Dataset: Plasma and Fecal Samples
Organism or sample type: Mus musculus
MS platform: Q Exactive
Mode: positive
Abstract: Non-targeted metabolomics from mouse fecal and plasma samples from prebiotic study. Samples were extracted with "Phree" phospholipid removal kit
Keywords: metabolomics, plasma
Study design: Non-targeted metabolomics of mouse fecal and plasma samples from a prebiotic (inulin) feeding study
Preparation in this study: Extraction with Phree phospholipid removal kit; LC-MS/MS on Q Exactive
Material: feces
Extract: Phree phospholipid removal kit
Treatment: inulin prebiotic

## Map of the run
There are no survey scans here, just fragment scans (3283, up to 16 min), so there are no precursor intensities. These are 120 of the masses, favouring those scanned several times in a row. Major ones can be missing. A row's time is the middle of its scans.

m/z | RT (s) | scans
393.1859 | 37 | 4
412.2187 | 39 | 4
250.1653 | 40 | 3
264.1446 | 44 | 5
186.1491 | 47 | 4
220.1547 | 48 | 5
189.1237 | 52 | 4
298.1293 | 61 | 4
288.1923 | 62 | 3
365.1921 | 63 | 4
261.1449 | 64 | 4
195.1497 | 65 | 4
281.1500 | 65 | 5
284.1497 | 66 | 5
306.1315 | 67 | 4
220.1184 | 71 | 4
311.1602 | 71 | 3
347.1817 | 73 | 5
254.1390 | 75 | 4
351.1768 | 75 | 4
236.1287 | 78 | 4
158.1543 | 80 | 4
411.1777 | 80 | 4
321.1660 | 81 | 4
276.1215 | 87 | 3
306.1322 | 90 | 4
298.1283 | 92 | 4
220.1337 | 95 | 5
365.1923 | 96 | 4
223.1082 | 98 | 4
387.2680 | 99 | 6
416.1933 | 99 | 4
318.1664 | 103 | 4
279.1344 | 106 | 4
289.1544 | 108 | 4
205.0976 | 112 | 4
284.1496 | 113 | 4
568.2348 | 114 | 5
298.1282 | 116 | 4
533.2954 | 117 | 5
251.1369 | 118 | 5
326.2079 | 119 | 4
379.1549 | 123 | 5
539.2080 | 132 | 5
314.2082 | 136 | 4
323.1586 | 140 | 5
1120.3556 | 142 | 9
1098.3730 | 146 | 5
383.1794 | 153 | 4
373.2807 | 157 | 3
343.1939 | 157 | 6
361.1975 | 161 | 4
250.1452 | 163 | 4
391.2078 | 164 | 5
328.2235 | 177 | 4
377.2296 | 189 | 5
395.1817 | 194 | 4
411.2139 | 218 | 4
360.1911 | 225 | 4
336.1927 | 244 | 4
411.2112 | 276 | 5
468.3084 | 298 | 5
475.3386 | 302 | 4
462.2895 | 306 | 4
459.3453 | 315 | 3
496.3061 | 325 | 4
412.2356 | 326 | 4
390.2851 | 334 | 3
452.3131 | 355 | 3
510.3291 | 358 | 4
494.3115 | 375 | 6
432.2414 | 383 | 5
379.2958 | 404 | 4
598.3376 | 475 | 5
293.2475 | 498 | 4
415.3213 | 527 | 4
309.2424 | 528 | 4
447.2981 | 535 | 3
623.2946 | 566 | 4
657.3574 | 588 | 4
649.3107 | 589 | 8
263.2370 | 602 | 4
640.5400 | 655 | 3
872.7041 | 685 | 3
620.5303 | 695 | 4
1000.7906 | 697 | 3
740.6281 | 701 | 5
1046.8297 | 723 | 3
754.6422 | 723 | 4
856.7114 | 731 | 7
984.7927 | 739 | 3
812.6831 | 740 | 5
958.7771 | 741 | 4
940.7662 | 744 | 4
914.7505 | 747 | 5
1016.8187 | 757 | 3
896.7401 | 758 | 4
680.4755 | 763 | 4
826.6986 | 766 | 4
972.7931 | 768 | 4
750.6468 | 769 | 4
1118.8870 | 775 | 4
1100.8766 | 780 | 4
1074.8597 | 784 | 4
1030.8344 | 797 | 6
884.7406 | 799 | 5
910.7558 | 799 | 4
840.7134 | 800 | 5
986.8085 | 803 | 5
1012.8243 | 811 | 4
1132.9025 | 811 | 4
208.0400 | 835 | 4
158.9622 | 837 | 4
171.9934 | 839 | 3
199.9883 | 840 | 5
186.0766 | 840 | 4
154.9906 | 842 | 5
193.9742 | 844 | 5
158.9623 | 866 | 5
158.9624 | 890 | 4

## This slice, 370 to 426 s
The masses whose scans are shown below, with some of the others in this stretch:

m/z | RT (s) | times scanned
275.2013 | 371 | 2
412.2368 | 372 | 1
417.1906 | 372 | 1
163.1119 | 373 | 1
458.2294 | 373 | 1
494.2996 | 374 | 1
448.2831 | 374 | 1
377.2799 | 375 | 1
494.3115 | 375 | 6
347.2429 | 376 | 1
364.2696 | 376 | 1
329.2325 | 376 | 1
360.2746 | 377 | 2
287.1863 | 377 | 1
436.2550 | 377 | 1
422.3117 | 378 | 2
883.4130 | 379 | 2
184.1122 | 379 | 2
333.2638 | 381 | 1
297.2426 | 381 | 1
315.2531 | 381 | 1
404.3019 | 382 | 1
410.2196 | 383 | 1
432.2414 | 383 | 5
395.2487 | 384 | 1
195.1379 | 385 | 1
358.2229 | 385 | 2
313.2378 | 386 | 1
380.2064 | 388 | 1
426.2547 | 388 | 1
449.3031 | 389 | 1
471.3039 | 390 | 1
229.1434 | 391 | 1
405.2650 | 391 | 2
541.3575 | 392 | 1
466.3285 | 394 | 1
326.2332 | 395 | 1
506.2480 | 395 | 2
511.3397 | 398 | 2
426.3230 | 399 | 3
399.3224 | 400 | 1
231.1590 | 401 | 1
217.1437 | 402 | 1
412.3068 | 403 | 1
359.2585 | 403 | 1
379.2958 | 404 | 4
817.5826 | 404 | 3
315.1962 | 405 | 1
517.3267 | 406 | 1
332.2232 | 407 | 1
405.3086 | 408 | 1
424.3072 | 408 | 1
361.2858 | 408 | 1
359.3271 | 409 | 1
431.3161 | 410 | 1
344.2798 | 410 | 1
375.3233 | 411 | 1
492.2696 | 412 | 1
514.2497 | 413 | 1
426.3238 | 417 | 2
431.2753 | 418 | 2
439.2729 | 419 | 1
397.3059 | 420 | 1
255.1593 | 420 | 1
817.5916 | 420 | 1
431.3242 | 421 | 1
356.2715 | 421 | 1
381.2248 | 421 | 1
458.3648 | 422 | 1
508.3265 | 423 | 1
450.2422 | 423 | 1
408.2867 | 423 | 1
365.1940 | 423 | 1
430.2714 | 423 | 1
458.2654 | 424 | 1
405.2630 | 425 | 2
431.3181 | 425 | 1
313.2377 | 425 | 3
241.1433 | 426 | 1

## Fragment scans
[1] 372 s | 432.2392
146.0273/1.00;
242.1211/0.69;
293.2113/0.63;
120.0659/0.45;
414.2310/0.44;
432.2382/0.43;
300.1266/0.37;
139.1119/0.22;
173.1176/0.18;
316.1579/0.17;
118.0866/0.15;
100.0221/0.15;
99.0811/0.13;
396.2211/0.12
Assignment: Fragments with one fitting formula: 173.1176 C9H17O3+, 139.1119 C9H15O+, 120.0659 C4H10NO3+, 118.0866 C5H12NO2+, 99.0811 C6H11O+. Formula: undetermined. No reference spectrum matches.

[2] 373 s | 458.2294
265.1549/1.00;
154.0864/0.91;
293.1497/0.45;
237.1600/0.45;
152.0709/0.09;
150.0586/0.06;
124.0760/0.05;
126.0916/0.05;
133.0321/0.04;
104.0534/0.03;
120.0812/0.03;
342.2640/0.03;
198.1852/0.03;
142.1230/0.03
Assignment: Fragments with one fitting formula: 154.0864 C8H12NO2+, 152.0709 C8H10NO2+, 124.0760 C7H10NO+. Formula: undetermined. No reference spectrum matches.

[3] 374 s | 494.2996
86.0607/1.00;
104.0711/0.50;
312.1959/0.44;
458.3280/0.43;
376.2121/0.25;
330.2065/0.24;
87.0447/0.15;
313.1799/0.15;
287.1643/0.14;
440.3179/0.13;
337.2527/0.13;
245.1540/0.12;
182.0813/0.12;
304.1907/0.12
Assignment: Fragments with one fitting formula: 104.0711 C4H10NO2+, 87.0447 C4H7O2+, 86.0607 C4H8NO+. Formula: undetermined. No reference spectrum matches.

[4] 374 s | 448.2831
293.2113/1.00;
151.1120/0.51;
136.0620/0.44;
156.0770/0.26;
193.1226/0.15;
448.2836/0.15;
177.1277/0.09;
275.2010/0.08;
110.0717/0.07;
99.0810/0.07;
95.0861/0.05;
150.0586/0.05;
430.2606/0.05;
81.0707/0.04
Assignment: Fragments with one fitting formula: 156.0770 C6H10N3O2+, 151.1120 C10H15O+, 136.0620 C5H6N5+, 110.0717 C5H8N3+, 99.0810 C6H11O+, 95.0861 C7H11+. Formula: undetermined. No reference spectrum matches.

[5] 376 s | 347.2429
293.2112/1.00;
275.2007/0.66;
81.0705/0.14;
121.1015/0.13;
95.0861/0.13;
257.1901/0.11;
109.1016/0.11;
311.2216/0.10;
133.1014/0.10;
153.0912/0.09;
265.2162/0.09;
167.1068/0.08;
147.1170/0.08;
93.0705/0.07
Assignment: C18H35O6+; most likely C18H34O6 as [M+H]+. No structure assigned. (p = 0.99).
Fragment ions:
  311.2216 C18H31O4+ (loss of 2 H2O)
  293.2112 C18H29O3+ (loss of 3 H2O)
  275.2007 C18H27O2+
  265.2162 C17H29O2+
  257.1901 C18H25O+
  167.1068 C10H15O2+
  153.0912 C9H13O2+
  147.1170 C11H15+
  133.1014 C10H13+
  121.1015 C9H13+
  109.1016 C8H13+
  95.0861 C7H11+
  93.0705 C7H9+
  81.0705 C6H9+

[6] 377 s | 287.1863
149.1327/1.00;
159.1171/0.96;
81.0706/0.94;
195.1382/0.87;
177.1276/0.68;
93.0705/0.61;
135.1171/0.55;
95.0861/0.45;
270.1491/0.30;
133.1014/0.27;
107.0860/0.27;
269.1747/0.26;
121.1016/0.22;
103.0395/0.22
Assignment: Ion formula C15H27O5+; adduct and structure open. (p = 0.97).
Fragment ions:
  269.1747 C15H25O4+ (loss of H2O)
  195.1382 C12H19O2+ (loss of C3H8O3)
  177.1276 C12H17O+
  159.1171 C12H15+
  149.1327 C11H17+
  135.1171 C10H15+
  133.1014 C10H13+
  121.1016 C9H13+
  107.0860 C8H11+
  103.0395 C4H7O3+
  95.0861 C7H11+
  93.0705 C7H9+
  81.0706 C6H9+

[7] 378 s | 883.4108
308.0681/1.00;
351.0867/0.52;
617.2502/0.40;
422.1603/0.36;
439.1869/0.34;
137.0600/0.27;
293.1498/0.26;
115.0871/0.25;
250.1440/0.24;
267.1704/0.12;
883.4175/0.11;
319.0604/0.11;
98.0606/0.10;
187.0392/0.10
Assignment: Ion formula probably C48H59N4O12+. (p = 0.63).
Fragment ions:
  883.4175 precursor
  617.2502 C34H37N2O9+
  439.1869 C24H27N2O6+
  422.1603 C24H24NO6+
  351.0867 C20H15O6+
  319.0604 C19H11O5+
  308.0681 C16H10N3O4+
  293.1498 C15H21N2O4+
  267.1704 C14H23N2O3+
  250.1440 C14H20NO3+
  187.0392 C11H7O3+
  137.0600 C8H9O2+
  115.0871 C5H11N2O+
  98.0606 C5H8NO+

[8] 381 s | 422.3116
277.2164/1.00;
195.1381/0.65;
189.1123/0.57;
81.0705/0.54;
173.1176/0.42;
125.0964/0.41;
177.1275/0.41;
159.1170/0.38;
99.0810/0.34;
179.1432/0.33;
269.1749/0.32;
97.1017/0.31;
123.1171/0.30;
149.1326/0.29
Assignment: Likely the lipid MG 18:1;O3 (C21H40O7, [M+NH4]+). (p = 0.83).
Fragment ions:
  277.2164 C18H29O2+
  195.1381 C12H19O2+
  189.1123 C9H17O4+
  179.1432 C12H19O+
  177.1275 C12H17O+
  173.1176 C9H17O3+
  159.1170 C12H15+
  149.1326 C11H17+
  125.0964 C8H13O+
  123.1171 C9H15+
  99.0810 C6H11O+
  97.1017 C7H13+
  81.0705 C6H9+

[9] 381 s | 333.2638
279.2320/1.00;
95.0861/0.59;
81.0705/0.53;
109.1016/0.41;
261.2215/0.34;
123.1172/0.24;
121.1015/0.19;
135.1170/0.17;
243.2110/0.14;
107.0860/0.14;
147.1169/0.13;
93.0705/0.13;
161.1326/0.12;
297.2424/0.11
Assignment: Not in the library, but it fragments like 13,14-dihydro Prostaglandin F1-alpha (CCCCCC(O)CCC1C(O)CC(O)C1CCCCCCC(=O)O) offset by -26.0157 = -C2H2. Formula C18H36O5, [M+H]+. Reads as C2H2 fewer. The scaffold is a hypothesis.
Fragment ions:
  297.2424 C18H33O3+ (loss of 2 H2O)
  279.2320 C18H31O2+ (loss of 3 H2O)
  261.2215 C18H29O+
  243.2110 C18H27+
  161.1326 C12H17+
  147.1169 C11H15+
  135.1170 C10H15+
  123.1172 C9H15+
  121.1015 C9H13+
  109.1016 C8H13+
  107.0860 C8H11+
  95.0861 C7H11+
  93.0705 C7H9+
  81.0705 C6H9+

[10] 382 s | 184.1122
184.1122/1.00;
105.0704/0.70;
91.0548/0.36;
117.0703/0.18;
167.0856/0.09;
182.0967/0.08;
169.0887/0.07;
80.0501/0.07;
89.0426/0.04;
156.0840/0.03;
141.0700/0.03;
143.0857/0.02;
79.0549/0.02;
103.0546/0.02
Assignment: Ion formula C13H14N+; adduct and structure open. (p = 0.99).
Fragment ions:
  184.1122 precursor
  167.0856 C13H11+ (loss of NH3)
  141.0700 C11H9+ (loss of C2H5N)
  117.0703 C9H9+ (loss of C4H5N)
  105.0704 C8H9+ (loss of C5H5N)
  91.0548 C7H7+ (loss of C6H7N)
  80.0501 C5H6N+

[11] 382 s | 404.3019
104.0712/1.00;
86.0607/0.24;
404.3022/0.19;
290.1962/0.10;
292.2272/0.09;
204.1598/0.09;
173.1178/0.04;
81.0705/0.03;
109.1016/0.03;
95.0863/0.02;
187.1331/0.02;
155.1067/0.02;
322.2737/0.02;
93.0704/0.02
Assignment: Ion formula probably C21H42NO6+. Another ion of the same compound would help confirm this. (p = 0.78).
Fragment ions:
  404.3022 precursor
  292.2272 C18H30NO2+
  290.1962 C14H28NO5+
  204.1598 C10H22NO3+
  104.0712 C4H10NO2+
  86.0607 C4H8NO+

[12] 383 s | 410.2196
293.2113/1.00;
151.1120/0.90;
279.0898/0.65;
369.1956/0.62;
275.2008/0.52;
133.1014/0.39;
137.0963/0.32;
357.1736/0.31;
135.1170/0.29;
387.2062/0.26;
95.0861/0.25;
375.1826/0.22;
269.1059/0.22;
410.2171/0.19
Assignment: Neutral losses: H2O + NH3 to 375.1826. Fragments with one fitting formula: 151.1120 C10H15O+, 137.0963 C9H13O+, 135.1170 C10H15+, 133.1014 C10H13+, 95.0861 C7H11+. Formula: undetermined. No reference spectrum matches.

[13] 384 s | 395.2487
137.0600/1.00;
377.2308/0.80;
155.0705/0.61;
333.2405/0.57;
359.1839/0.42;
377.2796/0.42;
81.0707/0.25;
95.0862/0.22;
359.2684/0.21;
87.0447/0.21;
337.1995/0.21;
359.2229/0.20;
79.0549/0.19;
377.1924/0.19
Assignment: Fragments with one fitting formula: 155.0705 C8H11O3+, 95.0862 C7H11+, 87.0447 C4H7O2+, 81.0707 C6H9+, 79.0549 C6H7+. Formula: undetermined. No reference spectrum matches.

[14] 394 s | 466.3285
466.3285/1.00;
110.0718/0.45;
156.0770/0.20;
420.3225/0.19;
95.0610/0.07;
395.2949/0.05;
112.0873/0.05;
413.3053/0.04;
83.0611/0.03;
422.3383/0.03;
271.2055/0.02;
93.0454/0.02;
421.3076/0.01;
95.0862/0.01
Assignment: Ion formula C25H44N3O5+; adduct and structure open. (p = 0.99).
Fragment ions:
  466.3285 precursor
  422.3383 C24H44N3O3+ (loss of CO2)
  420.3225 C24H42N3O3+ (loss of CH2O2)
  395.2949 C25H37N3O+•
  271.2055 C19H27O+
  156.0770 C6H10N3O2+
  112.0873 C5H10N3+
  110.0718 C5H8N3+
  95.0610 C5H7N2+
  83.0611 C4H7N2+

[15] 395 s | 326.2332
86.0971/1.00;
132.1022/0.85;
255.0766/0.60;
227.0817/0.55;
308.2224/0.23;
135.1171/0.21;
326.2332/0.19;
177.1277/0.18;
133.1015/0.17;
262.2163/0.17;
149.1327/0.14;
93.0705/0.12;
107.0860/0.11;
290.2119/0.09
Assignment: Ion formula C18H32NO4+; adduct and structure open. (p = 1.00). Likely class: Carboxylic acids and derivatives.
Fragment ions:
  326.2332 precursor
  308.2224 C18H30NO3+ (loss of H2O)
  290.2119 C18H28NO2+ (loss of 2 H2O)
  262.2163 C17H28NO+ (loss of CH2O2 + H2O)
  177.1277 C12H17O+
  149.1327 C11H17+
  135.1171 C10H15+
  133.1015 C10H13+
  132.1022 C6H14NO2+
  107.0860 C8H11+
  93.0705 C7H9+
  86.0971 C5H12N+
Possible structures for C18H31NO4 [M+H]+ (probability):
  N-<9,10-dihydrojasmonoyl>-(S)-isoleucine, CCCCCC1C(=O)CCC1CC(=O)NC(C(=O)O)C(C)CC, p=0.21
  something else, p=0.79

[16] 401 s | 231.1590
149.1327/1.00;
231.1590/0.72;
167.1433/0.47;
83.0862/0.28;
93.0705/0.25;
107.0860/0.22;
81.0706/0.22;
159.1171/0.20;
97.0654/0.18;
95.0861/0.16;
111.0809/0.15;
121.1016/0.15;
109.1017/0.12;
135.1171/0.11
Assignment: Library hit: Dodecanedioic acid; C12H22O4; [M+H]+; O=C(O)CCCCCCCCCCC(=O)O. Chain isomers are possible.
Fragment ions:
  231.1590 precursor
  167.1433 C11H19O+ (loss of CH2O2 + H2O)
  159.1171 C12H15+
  149.1327 C11H17+
  135.1171 C10H15+
  121.1016 C9H13+
  111.0809 C7H11O+
  109.1017 C8H13+
  107.0860 C8H11+
  97.0654 C6H9O+
  95.0861 C7H11+
  93.0705 C7H9+
  83.0862 C6H11+
  81.0706 C6H9+

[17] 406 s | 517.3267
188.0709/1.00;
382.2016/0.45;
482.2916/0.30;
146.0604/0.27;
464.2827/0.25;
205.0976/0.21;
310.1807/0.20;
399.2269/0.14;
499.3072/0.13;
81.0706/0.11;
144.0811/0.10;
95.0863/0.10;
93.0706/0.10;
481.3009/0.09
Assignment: C29H45N2O6+; most likely C29H44N2O6 as [M+H]+. No structure assigned. (p = 0.97).
Fragment ions:
  482.2916 C29H40NO5+ (loss of H2O + NH3)
  464.2827 C29H38NO4+ (loss of 2 H2O + NH3)
  310.1807 C20H24NO2+
  205.0976 C11H13N2O2+
  188.0709 C11H10NO2+
  146.0604 C9H8NO+
  144.0811 C10H10N+
  95.0863 C7H11+
  93.0706 C7H9+
  81.0706 C6H9+

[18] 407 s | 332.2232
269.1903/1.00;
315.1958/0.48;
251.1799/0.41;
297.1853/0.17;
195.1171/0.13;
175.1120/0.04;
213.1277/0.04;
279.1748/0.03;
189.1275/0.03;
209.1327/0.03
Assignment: C20H30NO3+; most likely C20H26O3 as [M+NH4]+. No structure assigned. (p = 0.91).
Fragment ions:
  315.1958 C20H27O3+ (loss of NH3)
  297.1853 C20H25O2+ (loss of H2O + NH3)
  269.1903 C19H25O+ (loss of CH5NO2)
  251.1799 C19H23+
  175.1120 C12H15O+

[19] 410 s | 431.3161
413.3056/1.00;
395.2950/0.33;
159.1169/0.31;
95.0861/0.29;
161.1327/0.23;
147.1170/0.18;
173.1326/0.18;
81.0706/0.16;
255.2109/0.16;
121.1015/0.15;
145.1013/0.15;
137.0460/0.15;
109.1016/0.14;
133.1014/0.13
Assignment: Ion formula C27H43O4+; adduct and structure open. (p = 1.00).
Fragment ions:
  413.3056 C27H41O3+ (loss of H2O)
  395.2950 C27H39O2+ (loss of 2 H2O)
  255.2109 C19H27+
  173.1326 C13H17+
  161.1327 C12H17+
  159.1169 C12H15+
  147.1170 C11H15+
  145.1013 C11H13+
  133.1014 C10H13+
  121.1015 C9H13+
  109.1016 C8H13+
  95.0861 C7H11+
  81.0706 C6H9+

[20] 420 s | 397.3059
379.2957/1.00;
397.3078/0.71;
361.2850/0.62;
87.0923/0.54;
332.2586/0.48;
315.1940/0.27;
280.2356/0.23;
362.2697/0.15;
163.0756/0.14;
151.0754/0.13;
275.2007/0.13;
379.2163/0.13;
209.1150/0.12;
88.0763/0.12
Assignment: Ion formula probably C22H41N2O4+. (p = 0.89).
Fragment ions:
  397.3078 precursor
  379.2957 C22H39N2O3+ (loss of H2O)
  362.2697 C22H36NO3+ (loss of H2O + NH3)
  361.2850 C22H37N2O2+ (loss of 2 H2O)
  332.2586 C21H34NO2+
  163.0756 C10H11O2+
  151.0754 C9H11O2+
  88.0763 C4H10NO+
  87.0923 C4H11N2+

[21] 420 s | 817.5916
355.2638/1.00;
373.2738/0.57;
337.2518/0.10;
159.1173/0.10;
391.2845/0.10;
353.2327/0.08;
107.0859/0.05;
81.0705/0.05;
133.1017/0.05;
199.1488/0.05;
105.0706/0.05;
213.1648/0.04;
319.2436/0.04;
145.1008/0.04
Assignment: Fragments with one fitting formula: 159.1173 C12H15+, 107.0859 C8H11+, 81.0705 C6H9+. Formula: undetermined. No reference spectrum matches.

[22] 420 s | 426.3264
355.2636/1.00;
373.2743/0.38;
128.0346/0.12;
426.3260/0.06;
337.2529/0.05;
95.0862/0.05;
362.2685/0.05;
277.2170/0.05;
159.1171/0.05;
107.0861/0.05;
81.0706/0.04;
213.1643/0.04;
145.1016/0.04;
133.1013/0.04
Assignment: Fragments with one fitting formula: 128.0346 C5H6NO3+, 95.0862 C7H11+. Formula: undetermined. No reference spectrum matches.

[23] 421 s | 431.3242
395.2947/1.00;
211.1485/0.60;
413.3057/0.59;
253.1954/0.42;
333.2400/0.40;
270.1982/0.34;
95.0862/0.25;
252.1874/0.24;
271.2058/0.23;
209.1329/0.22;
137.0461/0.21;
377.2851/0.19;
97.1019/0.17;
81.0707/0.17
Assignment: Fragments with one fitting formula: 137.0461 C5H5N4O+, 97.1019 C7H13+, 95.0862 C7H11+, 81.0707 C6H9+. Formula: undetermined. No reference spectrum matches.

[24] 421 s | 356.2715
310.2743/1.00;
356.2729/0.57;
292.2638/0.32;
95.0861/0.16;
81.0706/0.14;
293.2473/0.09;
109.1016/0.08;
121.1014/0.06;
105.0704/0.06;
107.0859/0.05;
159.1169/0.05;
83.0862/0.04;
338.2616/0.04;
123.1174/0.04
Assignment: Fragments with one fitting formula: 121.1014 C9H13+, 109.1016 C8H13+, 105.0704 C8H9+, 95.0861 C7H11+, 81.0706 C6H9+. Formula candidates: C20H39NO2P+ 0.57. The first would be C20H38NO2P as [M+H]+. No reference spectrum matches.

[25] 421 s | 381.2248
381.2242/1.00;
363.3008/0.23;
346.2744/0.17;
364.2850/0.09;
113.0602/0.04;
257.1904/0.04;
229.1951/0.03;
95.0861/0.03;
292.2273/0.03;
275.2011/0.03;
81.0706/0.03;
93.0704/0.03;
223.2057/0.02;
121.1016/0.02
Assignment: Ion formula probably C19H34NaO6+.

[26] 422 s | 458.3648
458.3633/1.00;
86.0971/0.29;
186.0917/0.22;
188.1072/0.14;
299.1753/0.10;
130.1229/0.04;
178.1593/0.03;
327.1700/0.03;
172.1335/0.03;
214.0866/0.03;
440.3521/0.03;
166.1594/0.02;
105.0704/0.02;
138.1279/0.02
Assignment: Formula candidates: C29H48NO3+ 0.79. If C29H48NO3+: peaks explained: 440.3521 C29H46NO2+, 214.0866 C13H12NO2+, 188.1072 C12H14NO+, 186.0917 C12H12NO+, 178.1593 C12H20N+, 172.1335 C9H18NO2+, 166.1594 C11H20N+, 138.1279 C9H16N+, 130.1229 C7H16NO+, 105.0704 C8H9+, 86.0971 C5H12N+. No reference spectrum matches.

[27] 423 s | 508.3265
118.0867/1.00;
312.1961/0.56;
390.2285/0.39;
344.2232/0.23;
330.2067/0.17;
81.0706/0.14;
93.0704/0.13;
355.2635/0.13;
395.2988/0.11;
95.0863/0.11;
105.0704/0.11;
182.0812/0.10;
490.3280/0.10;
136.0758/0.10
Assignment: Fragments with one fitting formula: 136.0758 C8H10NO+, 118.0867 C5H12NO2+, 105.0704 C8H9+, 95.0863 C7H11+, 93.0704 C7H9+, 81.0706 C6H9+. Formula: undetermined. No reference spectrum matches.

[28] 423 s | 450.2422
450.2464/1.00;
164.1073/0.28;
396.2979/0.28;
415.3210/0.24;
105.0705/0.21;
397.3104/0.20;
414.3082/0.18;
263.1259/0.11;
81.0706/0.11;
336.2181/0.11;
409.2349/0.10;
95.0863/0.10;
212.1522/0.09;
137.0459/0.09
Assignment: Fragments with one fitting formula: 164.1073 C10H14NO+, 137.0459 C5H5N4O+, 105.0705 C8H9+, 95.0863 C7H11+, 81.0706 C6H9+. Formula: undetermined. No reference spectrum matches.

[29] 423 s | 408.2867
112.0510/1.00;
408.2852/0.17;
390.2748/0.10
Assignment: Formula candidates: C22H38N3O4+ 0.85. The first would be C22H37N3O4 as [M+H]+. If C22H38N3O4+: fragments: 390.2748 C22H36N3O3+, 112.0510 C4H6N3O+. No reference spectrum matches.

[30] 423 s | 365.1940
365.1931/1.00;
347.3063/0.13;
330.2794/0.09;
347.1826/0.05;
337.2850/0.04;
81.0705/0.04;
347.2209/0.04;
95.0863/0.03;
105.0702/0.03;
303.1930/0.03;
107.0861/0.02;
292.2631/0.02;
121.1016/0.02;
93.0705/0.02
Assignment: C18H30NaO6+; most likely C18H30O6 as [M+Na]+. No structure assigned. (p = 0.71).
Fragment ions:
  365.1931 precursor
  347.1826 C18H28NaO5+ (loss of H2O)
  303.1930 C17H28NaO3+ (loss of CH2O3)
  121.1016 C9H13+
  107.0861 C8H11+
  105.0702 C8H9+
  95.0863 C7H11+
  93.0705 C7H9+
  81.0705 C6H9+
Possible structures for C18H30O6 [M+Na]+ (probability):
  2,3-Dinor-TXB2 (LMFA03030003), CCCCCC(O)C=CC1OC(O)CC(O)C1CC=CCC(=O)O, p=0.11
  something else, p=0.89

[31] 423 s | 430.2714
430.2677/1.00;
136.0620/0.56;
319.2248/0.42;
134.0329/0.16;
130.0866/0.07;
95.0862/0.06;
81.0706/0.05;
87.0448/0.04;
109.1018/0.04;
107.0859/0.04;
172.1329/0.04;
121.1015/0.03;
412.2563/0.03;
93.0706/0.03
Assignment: Fragments with one fitting formula: 136.0620 C5H6N5+, 130.0866 C6H12NO2+, 121.1015 C9H13+, 109.1018 C8H13+, 107.0859 C8H11+, 95.0862 C7H11+, 93.0706 C7H9+, 87.0448 C4H7O2+, 81.0706 C6H9+. Formula: undetermined. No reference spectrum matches.

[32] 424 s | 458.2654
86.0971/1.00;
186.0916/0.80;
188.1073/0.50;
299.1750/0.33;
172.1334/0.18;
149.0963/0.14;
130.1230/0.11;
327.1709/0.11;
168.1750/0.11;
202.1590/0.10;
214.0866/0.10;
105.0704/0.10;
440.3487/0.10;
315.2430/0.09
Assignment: Formula candidates: C25H36N3O5+ 0.53. The first would be C25H35N3O5 as [M+H]+. If C25H36N3O5+: assigned product ions: 327.1709 C19H23N2O3+, 315.2430 C20H31N2O+, 299.1750 C18H23N2O2+, 214.0866 C13H12NO2+, 202.1590 C14H20N+, 188.1073 C12H14NO+, 186.0916 C12H12NO+, 172.1334 C9H18NO2+, 168.1750 C11H22N+, 149.0963 C10H13O+, 130.1230 C7H16NO+, 105.0704 C8H9+, 86.0971 C5H12N+. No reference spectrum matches.

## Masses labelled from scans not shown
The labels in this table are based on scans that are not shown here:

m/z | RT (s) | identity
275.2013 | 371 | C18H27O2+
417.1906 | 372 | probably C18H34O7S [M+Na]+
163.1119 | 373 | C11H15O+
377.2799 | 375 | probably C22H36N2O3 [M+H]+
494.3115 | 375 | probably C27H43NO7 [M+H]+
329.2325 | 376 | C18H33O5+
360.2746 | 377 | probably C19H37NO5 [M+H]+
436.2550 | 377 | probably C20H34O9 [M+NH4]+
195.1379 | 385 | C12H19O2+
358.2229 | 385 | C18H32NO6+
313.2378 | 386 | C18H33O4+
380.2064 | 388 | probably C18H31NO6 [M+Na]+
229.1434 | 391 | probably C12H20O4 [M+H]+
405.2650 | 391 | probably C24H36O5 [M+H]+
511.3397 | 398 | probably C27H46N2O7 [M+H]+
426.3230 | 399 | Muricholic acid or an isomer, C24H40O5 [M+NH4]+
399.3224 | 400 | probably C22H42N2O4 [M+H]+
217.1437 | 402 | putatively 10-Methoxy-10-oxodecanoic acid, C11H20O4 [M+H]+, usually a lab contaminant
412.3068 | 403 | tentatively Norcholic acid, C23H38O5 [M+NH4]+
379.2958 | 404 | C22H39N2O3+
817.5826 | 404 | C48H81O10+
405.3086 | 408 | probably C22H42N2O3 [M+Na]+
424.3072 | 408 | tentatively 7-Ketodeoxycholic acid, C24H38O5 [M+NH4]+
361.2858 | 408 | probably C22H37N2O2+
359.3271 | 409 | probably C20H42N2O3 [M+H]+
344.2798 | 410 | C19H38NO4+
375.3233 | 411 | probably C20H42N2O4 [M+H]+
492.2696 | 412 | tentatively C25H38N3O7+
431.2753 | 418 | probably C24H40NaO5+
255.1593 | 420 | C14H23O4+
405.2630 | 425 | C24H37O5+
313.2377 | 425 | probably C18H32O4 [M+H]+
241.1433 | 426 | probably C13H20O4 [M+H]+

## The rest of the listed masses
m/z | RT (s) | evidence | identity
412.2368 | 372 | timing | probably [M+NH4]+ of the molecule that gives 417.1906 (C18H34O7S)
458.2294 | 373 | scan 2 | unassigned
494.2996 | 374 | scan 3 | unassigned
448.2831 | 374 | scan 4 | unassigned
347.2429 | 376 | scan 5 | probably C18H34O6 [M+H]+
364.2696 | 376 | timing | probably [M+NH4]+ of the molecule that gives 347.2429 (C18H34O6)
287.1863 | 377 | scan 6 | C15H27O5+
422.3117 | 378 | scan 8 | likely MG 18:1;O3, C21H40O7 [M+NH4]+
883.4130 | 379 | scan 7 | tentatively C48H59N4O12+
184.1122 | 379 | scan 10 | C13H14N+
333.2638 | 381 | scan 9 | probably C18H36O5 [M+H]+
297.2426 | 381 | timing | probably [M+H-2H2O]+ of the molecule that gives 333.2638 (C18H36O5)
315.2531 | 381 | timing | probably [M+H-H2O]+ of the molecule that gives 333.2638 (C18H36O5)
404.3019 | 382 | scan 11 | tentatively C21H42NO6+
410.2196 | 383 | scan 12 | unassigned
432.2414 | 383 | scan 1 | unassigned
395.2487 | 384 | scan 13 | unassigned
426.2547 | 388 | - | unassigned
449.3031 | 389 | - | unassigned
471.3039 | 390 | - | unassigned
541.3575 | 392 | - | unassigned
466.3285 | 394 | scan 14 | C25H44N3O5+
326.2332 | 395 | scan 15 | C18H32NO4+
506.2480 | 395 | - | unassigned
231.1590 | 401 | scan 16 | putatively Dodecanedioic acid or an isomer, C12H22O4 [M+H]+
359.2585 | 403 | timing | probably [M+H-2H2O]+ of the molecule that gives 412.3068 (tentatively Norcholic acid)
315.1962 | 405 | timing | probably [M+H]+ of the molecule that gives 332.2232 (C20H26O3)
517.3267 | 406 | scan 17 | probably C29H44N2O6 [M+H]+
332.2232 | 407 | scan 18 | probably C20H26O3 [M+NH4]+
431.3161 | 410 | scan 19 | C27H43O4+
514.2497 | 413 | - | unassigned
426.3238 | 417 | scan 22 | unassigned
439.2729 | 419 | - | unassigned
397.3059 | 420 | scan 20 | tentatively C22H41N2O4+
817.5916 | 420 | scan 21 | unassigned
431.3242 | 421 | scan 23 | unassigned
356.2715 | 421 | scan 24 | unassigned
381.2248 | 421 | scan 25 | tentatively C19H34NaO6+
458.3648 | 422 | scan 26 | unassigned
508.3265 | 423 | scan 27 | unassigned
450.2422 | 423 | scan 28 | unassigned
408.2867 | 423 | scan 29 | unassigned
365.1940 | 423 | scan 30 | probably C18H30O6 [M+Na]+
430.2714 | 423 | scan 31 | unassigned
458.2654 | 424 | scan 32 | unassigned
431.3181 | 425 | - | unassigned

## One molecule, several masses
- At 372 s, 2 masses probably come from one molecule, C18H34O7S: 417.1906 [M+Na]+ and 412.2368 [M+NH4]+.
- At 376 s, 2 masses probably come from one molecule, C18H34O6: 347.2429 [M+H]+ and 364.2696 [M+NH4]+.
- At 381 s, 3 masses probably come from one molecule, C18H36O5: 333.2638 [M+H]+, 315.2531 [M+H-H2O]+ and 297.2426 [M+H-2H2O]+.
- At 403 s, 2 masses probably come from one molecule, tentatively Norcholic acid (C23H38O5): 412.3068 [M+NH4]+ and 359.2585 [M+H-2H2O]+.
- At 407 s, 2 masses probably come from one molecule, C20H26O3: 332.2232 [M+NH4]+ and 315.1962 [M+H]+.